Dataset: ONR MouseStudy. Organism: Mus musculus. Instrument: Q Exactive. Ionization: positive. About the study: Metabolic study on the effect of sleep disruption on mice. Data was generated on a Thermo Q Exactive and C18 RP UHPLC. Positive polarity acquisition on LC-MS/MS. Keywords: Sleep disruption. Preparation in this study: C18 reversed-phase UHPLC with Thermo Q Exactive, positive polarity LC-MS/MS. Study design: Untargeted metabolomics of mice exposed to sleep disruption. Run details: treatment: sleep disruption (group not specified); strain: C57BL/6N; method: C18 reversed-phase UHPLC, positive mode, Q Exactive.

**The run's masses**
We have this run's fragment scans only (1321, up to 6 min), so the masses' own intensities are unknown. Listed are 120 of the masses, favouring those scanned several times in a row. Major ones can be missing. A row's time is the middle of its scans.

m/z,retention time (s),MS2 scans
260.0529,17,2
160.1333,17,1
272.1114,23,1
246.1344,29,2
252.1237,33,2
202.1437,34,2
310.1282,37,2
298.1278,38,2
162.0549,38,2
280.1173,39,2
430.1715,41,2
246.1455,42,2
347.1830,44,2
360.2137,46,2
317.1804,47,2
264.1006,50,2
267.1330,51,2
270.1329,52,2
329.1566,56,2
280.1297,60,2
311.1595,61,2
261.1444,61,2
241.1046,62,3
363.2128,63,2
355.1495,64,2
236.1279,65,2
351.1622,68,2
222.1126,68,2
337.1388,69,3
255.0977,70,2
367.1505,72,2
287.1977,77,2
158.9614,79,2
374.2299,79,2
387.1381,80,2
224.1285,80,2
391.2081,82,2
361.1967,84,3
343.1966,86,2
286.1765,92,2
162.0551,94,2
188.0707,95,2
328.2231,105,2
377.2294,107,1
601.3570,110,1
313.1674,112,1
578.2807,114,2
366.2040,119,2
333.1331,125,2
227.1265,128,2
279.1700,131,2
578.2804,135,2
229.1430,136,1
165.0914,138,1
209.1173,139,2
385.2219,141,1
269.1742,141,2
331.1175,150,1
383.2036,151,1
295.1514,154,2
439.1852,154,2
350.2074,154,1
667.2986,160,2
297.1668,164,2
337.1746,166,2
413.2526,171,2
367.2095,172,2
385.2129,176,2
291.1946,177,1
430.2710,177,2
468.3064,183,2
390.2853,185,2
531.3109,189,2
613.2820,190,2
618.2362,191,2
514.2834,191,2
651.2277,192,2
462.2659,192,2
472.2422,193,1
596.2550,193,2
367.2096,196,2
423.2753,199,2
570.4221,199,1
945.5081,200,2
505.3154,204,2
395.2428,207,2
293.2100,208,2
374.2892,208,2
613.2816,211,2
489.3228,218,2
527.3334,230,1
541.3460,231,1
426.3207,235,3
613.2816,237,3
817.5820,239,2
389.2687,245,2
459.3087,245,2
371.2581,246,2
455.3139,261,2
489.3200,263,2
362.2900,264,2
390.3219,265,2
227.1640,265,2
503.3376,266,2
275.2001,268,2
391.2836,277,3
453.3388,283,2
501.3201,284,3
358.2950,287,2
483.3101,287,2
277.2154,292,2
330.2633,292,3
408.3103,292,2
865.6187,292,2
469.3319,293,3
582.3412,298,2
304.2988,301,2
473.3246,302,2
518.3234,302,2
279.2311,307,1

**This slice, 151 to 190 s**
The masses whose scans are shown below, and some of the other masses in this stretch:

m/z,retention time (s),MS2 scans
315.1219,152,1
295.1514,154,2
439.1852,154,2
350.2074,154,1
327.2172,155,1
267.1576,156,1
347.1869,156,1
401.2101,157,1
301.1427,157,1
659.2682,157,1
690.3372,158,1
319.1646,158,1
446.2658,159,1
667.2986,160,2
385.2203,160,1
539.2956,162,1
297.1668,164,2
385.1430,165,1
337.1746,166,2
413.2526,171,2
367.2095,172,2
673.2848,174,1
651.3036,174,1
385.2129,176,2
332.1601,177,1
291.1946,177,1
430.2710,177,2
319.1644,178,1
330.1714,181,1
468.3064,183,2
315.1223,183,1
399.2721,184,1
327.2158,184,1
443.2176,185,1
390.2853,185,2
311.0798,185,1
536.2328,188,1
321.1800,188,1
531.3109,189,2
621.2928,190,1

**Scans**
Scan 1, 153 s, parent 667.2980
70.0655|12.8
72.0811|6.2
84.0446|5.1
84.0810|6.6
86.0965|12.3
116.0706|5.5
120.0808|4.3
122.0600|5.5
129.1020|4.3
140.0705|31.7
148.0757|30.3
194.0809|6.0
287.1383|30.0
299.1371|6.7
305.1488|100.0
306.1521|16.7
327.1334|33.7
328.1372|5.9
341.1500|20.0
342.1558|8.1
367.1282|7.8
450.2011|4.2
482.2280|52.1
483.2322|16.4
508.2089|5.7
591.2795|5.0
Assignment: C34H43N4O10+; most likely C34H42N4O10 as [M+H]+. No structure assigned.
Possible structures for C34H42N4O10 [M+H]+ (probability): COC(=O)C1C(=O)c2c([nH]c(CC3NC(=O)C(C)=C3CCO)c2C)C1c1[nH]c(CC2NC(=O)C(C(O)CO)=C2C)c(C)c1CCC(=O)O (in silico): 0.07; Cc1c(C=O)[nH]c(Cc2[nH]c3c(c2C)C(=O)C(C(=O)O)C3c2[nH]c(CC3NC(=O)C(C(O)CO)C3C)c(C)c2CCC(=O)O)c1CCO (in silico): 0.03; none of these: 0.90
Assigned peaks: 70.0655 C4H8N+; 72.0811 C4H10N+; 84.0446 C4H6NO+; 84.0810 C5H10N+; 86.0965 C5H12N+; 116.0706 C5H10NO2+; 120.0808 C8H10N+; 122.0600 C7H8NO+; 129.1020 C6H13N2O+; 140.0705 C7H10NO2+; 148.0757 C9H10NO+; 194.0809 C10H12NO3+; 287.1383 C16H19N2O3+; 305.1488 C16H21N2O4+; 327.1334 C18H19N2O4+; 341.1500 C19H21N2O4+; 367.1282 C20H19N2O5+; 450.2011 C25H28N3O5+; 482.2280 C26H32N3O6+; 591.2795 C32H39N4O7+ (loss of C2H4O3)

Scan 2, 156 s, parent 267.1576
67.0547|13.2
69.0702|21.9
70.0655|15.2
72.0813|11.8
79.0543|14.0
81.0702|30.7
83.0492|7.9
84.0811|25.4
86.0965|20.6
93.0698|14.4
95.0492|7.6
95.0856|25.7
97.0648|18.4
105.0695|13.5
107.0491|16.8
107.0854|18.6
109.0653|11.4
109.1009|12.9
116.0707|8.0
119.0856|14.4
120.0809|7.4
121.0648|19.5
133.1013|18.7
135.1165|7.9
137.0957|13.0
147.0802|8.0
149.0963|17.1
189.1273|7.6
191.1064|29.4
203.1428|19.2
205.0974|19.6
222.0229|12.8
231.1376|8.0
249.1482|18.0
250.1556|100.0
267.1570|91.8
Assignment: Neutral losses: H2O to 249.1482, CH2O2 + H2O to 203.1428. Low-mass fragments fit 135.1165 C10H15+, 120.0809 C8H10N+, 119.0856 C9H11+, 116.0707 C5H10NO2+, 109.1009 C8H13+, 109.0653 C7H9O+, 107.0854 C8H11+, 105.0695 C8H9+, 95.0856 C7H11+, 93.0698 C7H9+, 86.0965 C5H12N+, 84.0811 C5H10N+, 81.0702 C6H9+, 79.0543 C6H7+, 72.0813 C4H10N+, 70.0655 C4H8N+, 69.0702 C5H9+, 67.0547 C5H7+. Often a marker: 86.0965 (leucine or isoleucine immonium), 84.0811 (lysine or pipecolate immonium), 70.0655 (proline immonium); isomers are possible.

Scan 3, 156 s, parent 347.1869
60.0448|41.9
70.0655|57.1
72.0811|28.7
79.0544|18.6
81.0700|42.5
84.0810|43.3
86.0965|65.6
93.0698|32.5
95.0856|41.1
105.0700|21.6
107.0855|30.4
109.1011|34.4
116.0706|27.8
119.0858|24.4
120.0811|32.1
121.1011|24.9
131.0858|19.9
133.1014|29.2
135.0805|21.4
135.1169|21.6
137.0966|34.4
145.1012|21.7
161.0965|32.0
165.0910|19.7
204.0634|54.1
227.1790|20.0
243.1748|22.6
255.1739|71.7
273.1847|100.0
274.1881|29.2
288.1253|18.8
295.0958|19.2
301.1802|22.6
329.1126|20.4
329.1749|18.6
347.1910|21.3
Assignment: Formula candidates: C19H28N2O2P+ 0.51; C21H23N4O+ 0.29. Top candidate: [M+H]+ of C19H27N2O2P. Neutral losses: H2O to 329.1749, CH2O2 to 301.1802. Low-mass fragments fit 145.1012 C11H13+, 137.0966 C9H13O+, 135.1169 C10H15+, 131.0858 C10H11+, 120.0811 C8H10N+, 119.0858 C9H11+, 116.0706 C5H10NO2+, 109.1011 C8H13+, 107.0855 C8H11+, 105.0700 C8H9+, 95.0856 C7H11+, 93.0698 C7H9+, 86.0965 C5H12N+, 84.0810 C5H10N+, 81.0700 C6H9+, 79.0544 C6H7+, 72.0811 C4H10N+, 70.0655 C4H8N+, 60.0448 C2H6NO+. Often a marker: 120.0811 (phenylalanine immonium), 86.0965 (leucine or isoleucine immonium), 84.0810 (lysine or pipecolate immonium); isomers are possible.

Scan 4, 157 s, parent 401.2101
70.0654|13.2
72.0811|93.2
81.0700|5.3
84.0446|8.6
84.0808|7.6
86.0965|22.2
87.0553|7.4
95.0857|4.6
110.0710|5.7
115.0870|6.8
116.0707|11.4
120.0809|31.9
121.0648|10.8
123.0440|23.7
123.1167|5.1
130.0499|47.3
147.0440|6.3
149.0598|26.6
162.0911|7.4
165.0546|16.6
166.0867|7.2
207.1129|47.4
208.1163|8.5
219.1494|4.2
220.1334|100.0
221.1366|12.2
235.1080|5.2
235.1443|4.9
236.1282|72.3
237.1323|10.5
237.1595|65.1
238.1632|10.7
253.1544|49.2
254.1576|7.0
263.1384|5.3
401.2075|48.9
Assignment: C22H29N2O5+; most likely C22H28N2O5 as [M+H]+. No structure assigned.
Possible structures for C22H28N2O5 [M+H]+ (probability): O=C(CCc1ccc(O)cc1)NCCCCNC(=O)CCc1ccc(O)c(O)c1 (in silico): 0.09; O=C(CCc1cccc(O)c1)NCCCCNC(=O)CCc1ccc(O)c(O)c1 (in silico): 0.03; none of these: 0.88
Assigned peaks: 70.0654 C4H8N+; 72.0811 C4H10N+; 81.0700 C6H9+; 84.0446 C4H6NO+; 84.0808 C5H10N+; 86.0965 C5H12N+; 87.0553 C3H7N2O+; 95.0857 C7H11+; 115.0870 C5H11N2O+; 116.0707 C5H10NO2+; 120.0809 C8H10N+; 121.0648 C8H9O+; 123.0440 C7H7O2+; 123.1167 C9H15+; 130.0499 C5H8NO3+; 147.0440 C9H7O2+; 149.0598 C9H9O2+; 162.0911 C10H12NO+; 165.0546 C9H9O3+; 166.0867 C9H12NO2+; 207.1129 C11H15N2O2+; 219.1494 C13H19N2O+; 220.1334 C13H18NO2+; 235.1080 C12H15N2O3+; 235.1443 C13H19N2O2+; 236.1282 C13H18NO3+; 237.1595 C13H21N2O2+; 253.1544 C13H21N2O3+; 263.1384 C14H19N2O3+; 401.2075 C22H29N2O5+ precursor

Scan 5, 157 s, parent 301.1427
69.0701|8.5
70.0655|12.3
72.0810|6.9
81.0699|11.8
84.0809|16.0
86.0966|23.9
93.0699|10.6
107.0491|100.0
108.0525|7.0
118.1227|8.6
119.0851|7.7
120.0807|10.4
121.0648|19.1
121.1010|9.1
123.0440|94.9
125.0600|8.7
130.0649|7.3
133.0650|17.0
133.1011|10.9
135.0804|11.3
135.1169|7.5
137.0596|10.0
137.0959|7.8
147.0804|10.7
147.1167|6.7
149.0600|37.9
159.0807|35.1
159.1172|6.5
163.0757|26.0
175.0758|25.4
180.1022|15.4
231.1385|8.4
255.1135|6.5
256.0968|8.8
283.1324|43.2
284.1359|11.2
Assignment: Neutral losses: H2O to 283.1324. Low-mass fragments fit 159.1172 C12H15+, 147.1167 C11H15+, 135.1169 C10H15+, 130.0649 C9H8N+, 120.0807 C8H10N+, 119.0851 C9H11+, 118.1227 C6H16NO+, 93.0699 C7H9+, 86.0966 C5H12N+, 84.0809 C5H10N+, 81.0699 C6H9+, 72.0810 C4H10N+, 70.0655 C4H8N+, 69.0701 C5H9+. Often a marker: 86.0966 (leucine or isoleucine immonium), 84.0809 (lysine or pipecolate immonium); isomers are possible.

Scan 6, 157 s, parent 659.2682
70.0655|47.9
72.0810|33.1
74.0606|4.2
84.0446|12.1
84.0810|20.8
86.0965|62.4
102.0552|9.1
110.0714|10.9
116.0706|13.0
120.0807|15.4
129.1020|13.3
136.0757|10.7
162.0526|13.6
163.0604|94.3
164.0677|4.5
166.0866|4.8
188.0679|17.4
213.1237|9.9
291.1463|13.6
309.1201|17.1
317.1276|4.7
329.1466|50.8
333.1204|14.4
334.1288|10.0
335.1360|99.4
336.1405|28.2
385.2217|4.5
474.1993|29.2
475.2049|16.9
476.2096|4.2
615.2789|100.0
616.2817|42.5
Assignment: Neutral losses: CO2 to 615.2789. Low-mass fragments fit 120.0807 C8H10N+, 116.0706 C5H10NO2+, 102.0552 C4H8NO2+, 86.0965 C5H12N+, 84.0810 C5H10N+, 84.0446 C4H6NO+, 72.0810 C4H10N+, 70.0655 C4H8N+. Often a marker: 120.0807 (phenylalanine immonium), 86.0965 (leucine or isoleucine immonium), 84.0810 (lysine or pipecolate immonium); isomers are possible.

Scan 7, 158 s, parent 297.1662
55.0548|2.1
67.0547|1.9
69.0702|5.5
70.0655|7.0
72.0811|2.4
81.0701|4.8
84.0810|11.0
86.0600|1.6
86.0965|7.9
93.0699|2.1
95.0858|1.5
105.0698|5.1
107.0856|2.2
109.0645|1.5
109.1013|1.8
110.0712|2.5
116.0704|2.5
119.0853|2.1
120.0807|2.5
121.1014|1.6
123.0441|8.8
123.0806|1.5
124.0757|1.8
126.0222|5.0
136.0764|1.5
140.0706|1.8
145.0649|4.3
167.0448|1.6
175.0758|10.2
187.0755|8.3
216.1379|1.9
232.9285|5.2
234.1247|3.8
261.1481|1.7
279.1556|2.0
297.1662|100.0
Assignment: Neutral losses: H2O to 279.1556. Low-mass fragments fit 119.0853 C9H11+, 116.0704 C5H10NO2+, 109.1013 C8H13+, 107.0856 C8H11+, 105.0698 C8H9+, 95.0858 C7H11+, 93.0699 C7H9+, 86.0965 C5H12N+, 86.0600 C4H8NO+, 84.0810 C5H10N+, 81.0701 C6H9+, 72.0811 C4H10N+, 70.0655 C4H8N+, 69.0702 C5H9+, 67.0547 C5H7+, 55.0548 C4H7+. Often a marker: 86.0965 (leucine or isoleucine immonium), 84.0810 (lysine or pipecolate immonium), 70.0655 (proline immonium); isomers are possible.

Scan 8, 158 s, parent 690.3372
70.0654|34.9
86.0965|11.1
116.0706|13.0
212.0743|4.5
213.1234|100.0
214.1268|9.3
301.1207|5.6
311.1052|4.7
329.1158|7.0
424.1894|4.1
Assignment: C30H52N5O11S+; most likely C30H51N5O11S as [M+H]+. No structure assigned.
Possible structures for C30H51N5O11S [M+H]+ (probability): CSCCC(NCC(=O)C(O)C(O)C(O)CO)C(=O)NC(C)C(=O)NC(CC(C)C)C(=O)N1CCCC1C(=O)N1CCCC1C(=O)O (in silico): 0.20; none of these: 0.80
Assigned peaks: 70.0654 C4H8N+; 86.0965 C5H12N+; 116.0706 C5H10NO2+; 212.0743 C10H14NO2S+; 213.1234 C10H17N2O3+; 424.1894 C20H30N3O5S+

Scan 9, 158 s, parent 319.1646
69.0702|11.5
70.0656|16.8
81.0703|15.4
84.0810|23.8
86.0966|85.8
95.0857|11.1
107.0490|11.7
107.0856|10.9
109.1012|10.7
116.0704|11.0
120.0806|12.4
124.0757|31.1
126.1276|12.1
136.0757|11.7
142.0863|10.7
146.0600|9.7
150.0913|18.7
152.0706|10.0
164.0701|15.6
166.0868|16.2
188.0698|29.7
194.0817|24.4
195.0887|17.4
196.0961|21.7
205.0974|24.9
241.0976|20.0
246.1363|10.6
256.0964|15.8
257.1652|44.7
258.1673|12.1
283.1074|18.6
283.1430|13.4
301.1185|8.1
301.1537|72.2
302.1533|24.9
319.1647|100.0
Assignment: C17H23N2O4+; most likely C17H22N2O4 as [M+H]+. No structure assigned. This scan alone may not settle the call.
Possible structures for C17H22N2O4 [M+H]+ (probability): CCc1c(Cc2[nH]c(C(=O)O)c(C)c2CC)[nH]c(C(=O)O)c1C: 0.23; CN1C(=O)COCC1C(O)c1ccc(NC(=O)C2CCC2)cc1: 0.03; none of these: 0.74
Assigned peaks: 69.0702 C5H9+; 70.0656 C4H8N+; 81.0703 C6H9+; 84.0810 C5H10N+; 86.0966 C5H12N+; 95.0857 C7H11+; 107.0490 C7H7O+; 107.0856 C8H11+; 109.1012 C8H13+; 116.0704 C5H10NO2+; 120.0806 C8H10N+; 124.0757 C7H10NO+; 126.1276 C8H16N+; 136.0757 C8H10NO+; 142.0863 C7H12NO2+; 146.0600 C9H8NO+; 150.0913 C9H12NO+; 152.0706 C8H10NO2+; 164.0701 C9H10NO2+; 166.0868 C9H12NO2+; 188.0698 C11H10NO2+; 194.0817 C10H12NO3+; 195.0887 C10H13NO3+•; 196.0961 C10H14NO3+; 205.0974 C11H13N2O2+; 241.0976 C14H13N2O2+; 246.1363 C14H18N2O2+•; 256.0964 C15H14NO3+; 257.1652 C16H21N2O+ (loss of CH2O3); 283.1430 C17H19N2O2+ (loss of 2 H2O); 301.1537 C17H21N2O3+ (loss of H2O); 319.1647 C17H23N2O4+ precursor

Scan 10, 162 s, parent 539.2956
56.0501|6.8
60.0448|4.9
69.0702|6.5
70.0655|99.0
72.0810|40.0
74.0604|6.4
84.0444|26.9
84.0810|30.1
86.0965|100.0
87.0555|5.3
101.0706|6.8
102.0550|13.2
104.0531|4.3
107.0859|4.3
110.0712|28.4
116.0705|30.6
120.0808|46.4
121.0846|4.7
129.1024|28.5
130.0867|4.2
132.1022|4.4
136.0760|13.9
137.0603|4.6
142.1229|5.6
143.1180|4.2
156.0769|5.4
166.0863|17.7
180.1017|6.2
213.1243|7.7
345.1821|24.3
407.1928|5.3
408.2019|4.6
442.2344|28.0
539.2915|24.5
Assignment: Formula candidates: C27H43N2O9+ 0.13. Low-mass fragments fit 120.0808 C8H10N+, 116.0705 C5H10NO2+, 102.0550 C4H8NO2+, 101.0706 C4H9N2O+, 87.0555 C3H7N2O+, 86.0965 C5H12N+, 84.0810 C5H10N+, 84.0444 C4H6NO+, 74.0604 C3H8NO+, 72.0810 C4H10N+, 70.0655 C4H8N+, 69.0702 C5H9+, 56.0501 C3H6N+. Often a marker: 120.0808 (phenylalanine immonium), 86.0965 (leucine or isoleucine immonium), 84.0810 (lysine or pipecolate immonium); isomers are possible.

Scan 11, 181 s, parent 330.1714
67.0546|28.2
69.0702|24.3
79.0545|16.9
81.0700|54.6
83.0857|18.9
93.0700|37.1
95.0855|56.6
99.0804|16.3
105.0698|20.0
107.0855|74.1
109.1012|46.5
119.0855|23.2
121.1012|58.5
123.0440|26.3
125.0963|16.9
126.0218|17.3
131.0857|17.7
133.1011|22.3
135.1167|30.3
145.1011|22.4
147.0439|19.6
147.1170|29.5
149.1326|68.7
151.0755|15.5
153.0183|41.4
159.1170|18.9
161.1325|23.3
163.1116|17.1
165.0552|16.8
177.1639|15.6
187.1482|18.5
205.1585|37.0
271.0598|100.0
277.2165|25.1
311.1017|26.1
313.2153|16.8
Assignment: Ion formula probably C16H28NO4S+.
Assigned peaks: 67.0546 C5H7+; 69.0702 C5H9+; 79.0545 C6H7+; 81.0700 C6H9+; 83.0857 C6H11+; 93.0700 C7H9+; 95.0855 C7H11+; 99.0804 C6H11O+; 105.0698 C8H9+; 107.0855 C8H11+; 109.1012 C8H13+; 119.0855 C9H11+; 123.0440 C7H7O2+; 125.0963 C8H13O+; 126.0218 C2H8NO3S+; 131.0857 C10H11+; 135.1167 C10H15+; 145.1011 C11H13+; 147.0439 C9H7O2+; 147.1170 C11H15+; 149.1326 C11H17+; 151.0755 C9H11O2+; 153.0183 C7H5O4+; 159.1170 C12H15+; 161.1325 C12H17+; 163.1116 C11H15O+; 165.0552 C9H9O3+; 177.1639 C13H21+; 187.1482 C14H19+; 205.1585 C14H21O+

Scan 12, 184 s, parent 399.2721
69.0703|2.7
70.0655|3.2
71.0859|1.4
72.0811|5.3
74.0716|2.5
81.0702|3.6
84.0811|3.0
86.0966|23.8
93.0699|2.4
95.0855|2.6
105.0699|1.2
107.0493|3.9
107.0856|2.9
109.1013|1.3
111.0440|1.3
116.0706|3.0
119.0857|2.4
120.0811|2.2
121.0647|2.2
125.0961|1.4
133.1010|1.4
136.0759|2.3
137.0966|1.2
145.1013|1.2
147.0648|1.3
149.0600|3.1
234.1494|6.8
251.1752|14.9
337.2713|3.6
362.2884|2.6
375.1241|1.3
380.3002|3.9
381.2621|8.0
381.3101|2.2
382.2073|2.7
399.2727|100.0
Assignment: Formula candidates: C18H35N6O4+ 0.23. Neutral losses: H2O to 381.2621. Low-mass fragments fit 120.0811 C8H10N+, 119.0857 C9H11+, 116.0706 C5H10NO2+, 109.1013 C8H13+, 107.0856 C8H11+, 95.0855 C7H11+, 93.0699 C7H9+, 86.0966 C5H12N+, 84.0811 C5H10N+, 81.0702 C6H9+, 74.0716 C2H8N3+, 72.0811 C4H10N+, 71.0859 C5H11+, 70.0655 C4H8N+, 69.0703 C5H9+. Often a marker: 86.0966 (leucine or isoleucine immonium); isomers are possible.

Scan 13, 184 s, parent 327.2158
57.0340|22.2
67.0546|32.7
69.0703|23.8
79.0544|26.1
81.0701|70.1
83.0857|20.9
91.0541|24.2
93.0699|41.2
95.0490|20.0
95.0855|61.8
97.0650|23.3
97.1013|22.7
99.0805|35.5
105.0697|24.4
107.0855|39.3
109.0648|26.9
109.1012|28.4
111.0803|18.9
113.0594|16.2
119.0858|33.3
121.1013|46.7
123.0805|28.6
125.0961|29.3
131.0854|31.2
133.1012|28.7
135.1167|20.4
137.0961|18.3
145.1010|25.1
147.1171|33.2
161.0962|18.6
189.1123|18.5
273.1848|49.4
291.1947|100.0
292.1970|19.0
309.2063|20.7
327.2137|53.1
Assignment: Neutral losses: H2O to 309.2063, 2 H2O to 291.1947, 3 H2O to 273.1848. Low-mass fragments fit 147.1171 C11H15+, 145.1010 C11H13+, 135.1167 C10H15+, 131.0854 C10H11+, 119.0858 C9H11+, 109.1012 C8H13+, 107.0855 C8H11+, 105.0697 C8H9+, 97.1013 C7H13+, 95.0855 C7H11+, 93.0699 C7H9+, 91.0541 C7H7+, 83.0857 C6H11+, 81.0701 C6H9+, 79.0544 C6H7+, 69.0703 C5H9+, 67.0546 C5H7+, 57.0340 C3H5O+. Often a marker: 91.0541 (benzyl or tropylium); isomers are possible.

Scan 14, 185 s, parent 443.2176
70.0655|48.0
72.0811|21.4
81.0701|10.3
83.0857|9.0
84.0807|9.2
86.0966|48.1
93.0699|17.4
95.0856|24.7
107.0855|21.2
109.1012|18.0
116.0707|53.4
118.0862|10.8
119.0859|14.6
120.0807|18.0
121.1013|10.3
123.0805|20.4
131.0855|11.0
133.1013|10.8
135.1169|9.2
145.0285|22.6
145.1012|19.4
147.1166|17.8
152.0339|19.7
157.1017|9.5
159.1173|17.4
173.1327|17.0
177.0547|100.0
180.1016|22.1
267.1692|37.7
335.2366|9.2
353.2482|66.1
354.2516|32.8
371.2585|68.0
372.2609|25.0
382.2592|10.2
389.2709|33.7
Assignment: The ion is C24H31N2O6+. This scan alone may not settle the call.
Assigned peaks: 70.0655 C4H8N+; 72.0811 C4H10N+; 81.0701 C6H9+; 83.0857 C6H11+; 84.0807 C5H10N+; 86.0966 C5H12N+; 93.0699 C7H9+; 95.0856 C7H11+; 107.0855 C8H11+; 109.1012 C8H13+; 116.0707 C5H10NO2+; 118.0862 C5H12NO2+; 119.0859 C9H11+; 120.0807 C8H10N+; 123.0805 C8H11O+; 131.0855 C10H11+; 135.1169 C10H15+; 145.0285 C9H5O2+; 145.1012 C11H13+; 147.1166 C11H15+; 152.0339 C7H6NO3+; 157.1017 C12H13+; 159.1173 C12H15+; 173.1327 C13H17+; 177.0547 C10H9O3+; 180.1016 C10H14NO2+; 267.1692 C14H23N2O3+

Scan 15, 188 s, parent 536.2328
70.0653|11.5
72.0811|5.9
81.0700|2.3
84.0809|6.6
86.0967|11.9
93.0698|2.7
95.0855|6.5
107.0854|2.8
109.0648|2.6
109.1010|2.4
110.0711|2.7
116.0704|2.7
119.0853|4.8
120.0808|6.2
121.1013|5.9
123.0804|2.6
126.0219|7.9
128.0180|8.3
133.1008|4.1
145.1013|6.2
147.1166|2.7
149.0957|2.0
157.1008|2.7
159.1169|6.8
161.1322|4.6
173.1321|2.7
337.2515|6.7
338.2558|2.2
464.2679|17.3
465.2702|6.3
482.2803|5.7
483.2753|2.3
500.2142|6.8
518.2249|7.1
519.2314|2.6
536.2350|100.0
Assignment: Neutral losses: H2O to 518.2249, 2 H2O to 500.2142. Low-mass fragments fit 173.1321 C13H17+, 161.1322 C12H17+, 159.1169 C12H15+, 157.1008 C12H13+, 147.1166 C11H15+, 145.1013 C11H13+, 120.0808 C8H10N+, 119.0853 C9H11+, 116.0704 C5H10NO2+, 109.1010 C8H13+, 107.0854 C8H11+, 95.0855 C7H11+, 93.0698 C7H9+, 86.0967 C5H12N+, 84.0809 C5H10N+, 81.0700 C6H9+, 72.0811 C4H10N+, 70.0653 C4H8N+. Often a marker: 120.0808 (phenylalanine immonium), 86.0967 (leucine or isoleucine immonium), 84.0809 (lysine or pipecolate immonium); isomers are possible.

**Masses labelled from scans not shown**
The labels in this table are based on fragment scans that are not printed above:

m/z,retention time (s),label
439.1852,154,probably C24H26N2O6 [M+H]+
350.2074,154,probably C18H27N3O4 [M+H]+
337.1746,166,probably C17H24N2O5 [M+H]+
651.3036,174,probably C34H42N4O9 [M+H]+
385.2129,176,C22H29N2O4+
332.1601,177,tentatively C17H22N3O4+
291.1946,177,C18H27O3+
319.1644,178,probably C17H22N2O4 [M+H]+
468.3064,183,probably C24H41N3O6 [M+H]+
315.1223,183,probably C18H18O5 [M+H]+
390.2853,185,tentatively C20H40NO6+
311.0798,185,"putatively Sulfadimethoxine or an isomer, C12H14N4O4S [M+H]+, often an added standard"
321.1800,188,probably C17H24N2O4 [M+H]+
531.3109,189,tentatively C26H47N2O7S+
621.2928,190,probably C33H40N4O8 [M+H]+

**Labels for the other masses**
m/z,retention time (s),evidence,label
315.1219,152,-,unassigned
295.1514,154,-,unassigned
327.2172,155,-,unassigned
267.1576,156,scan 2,unassigned
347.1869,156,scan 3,unassigned
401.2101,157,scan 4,probably C22H28N2O5 [M+H]+
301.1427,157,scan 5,unassigned
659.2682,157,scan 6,unassigned
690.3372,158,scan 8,probably C30H51N5O11S [M+H]+
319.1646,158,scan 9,probably C17H22N2O4 [M+H]+
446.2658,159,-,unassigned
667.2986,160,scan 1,probably C34H42N4O10 [M+H]+
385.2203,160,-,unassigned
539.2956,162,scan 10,unassigned
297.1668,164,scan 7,unassigned
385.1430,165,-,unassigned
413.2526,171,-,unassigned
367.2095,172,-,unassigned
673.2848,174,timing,probably [M+Na]+ of the molecule that gives 651.3036 (C34H42N4O9)
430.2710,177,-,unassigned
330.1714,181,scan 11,tentatively C16H28NO4S+
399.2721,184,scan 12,unassigned
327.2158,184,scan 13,unassigned
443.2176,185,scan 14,probably C24H31N2O6+
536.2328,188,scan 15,unassigned

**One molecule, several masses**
- At 174 s, 2 masses probably come from one molecule, C34H42N4O9: 651.3036 [M+H]+ and 673.2848 [M+Na]+.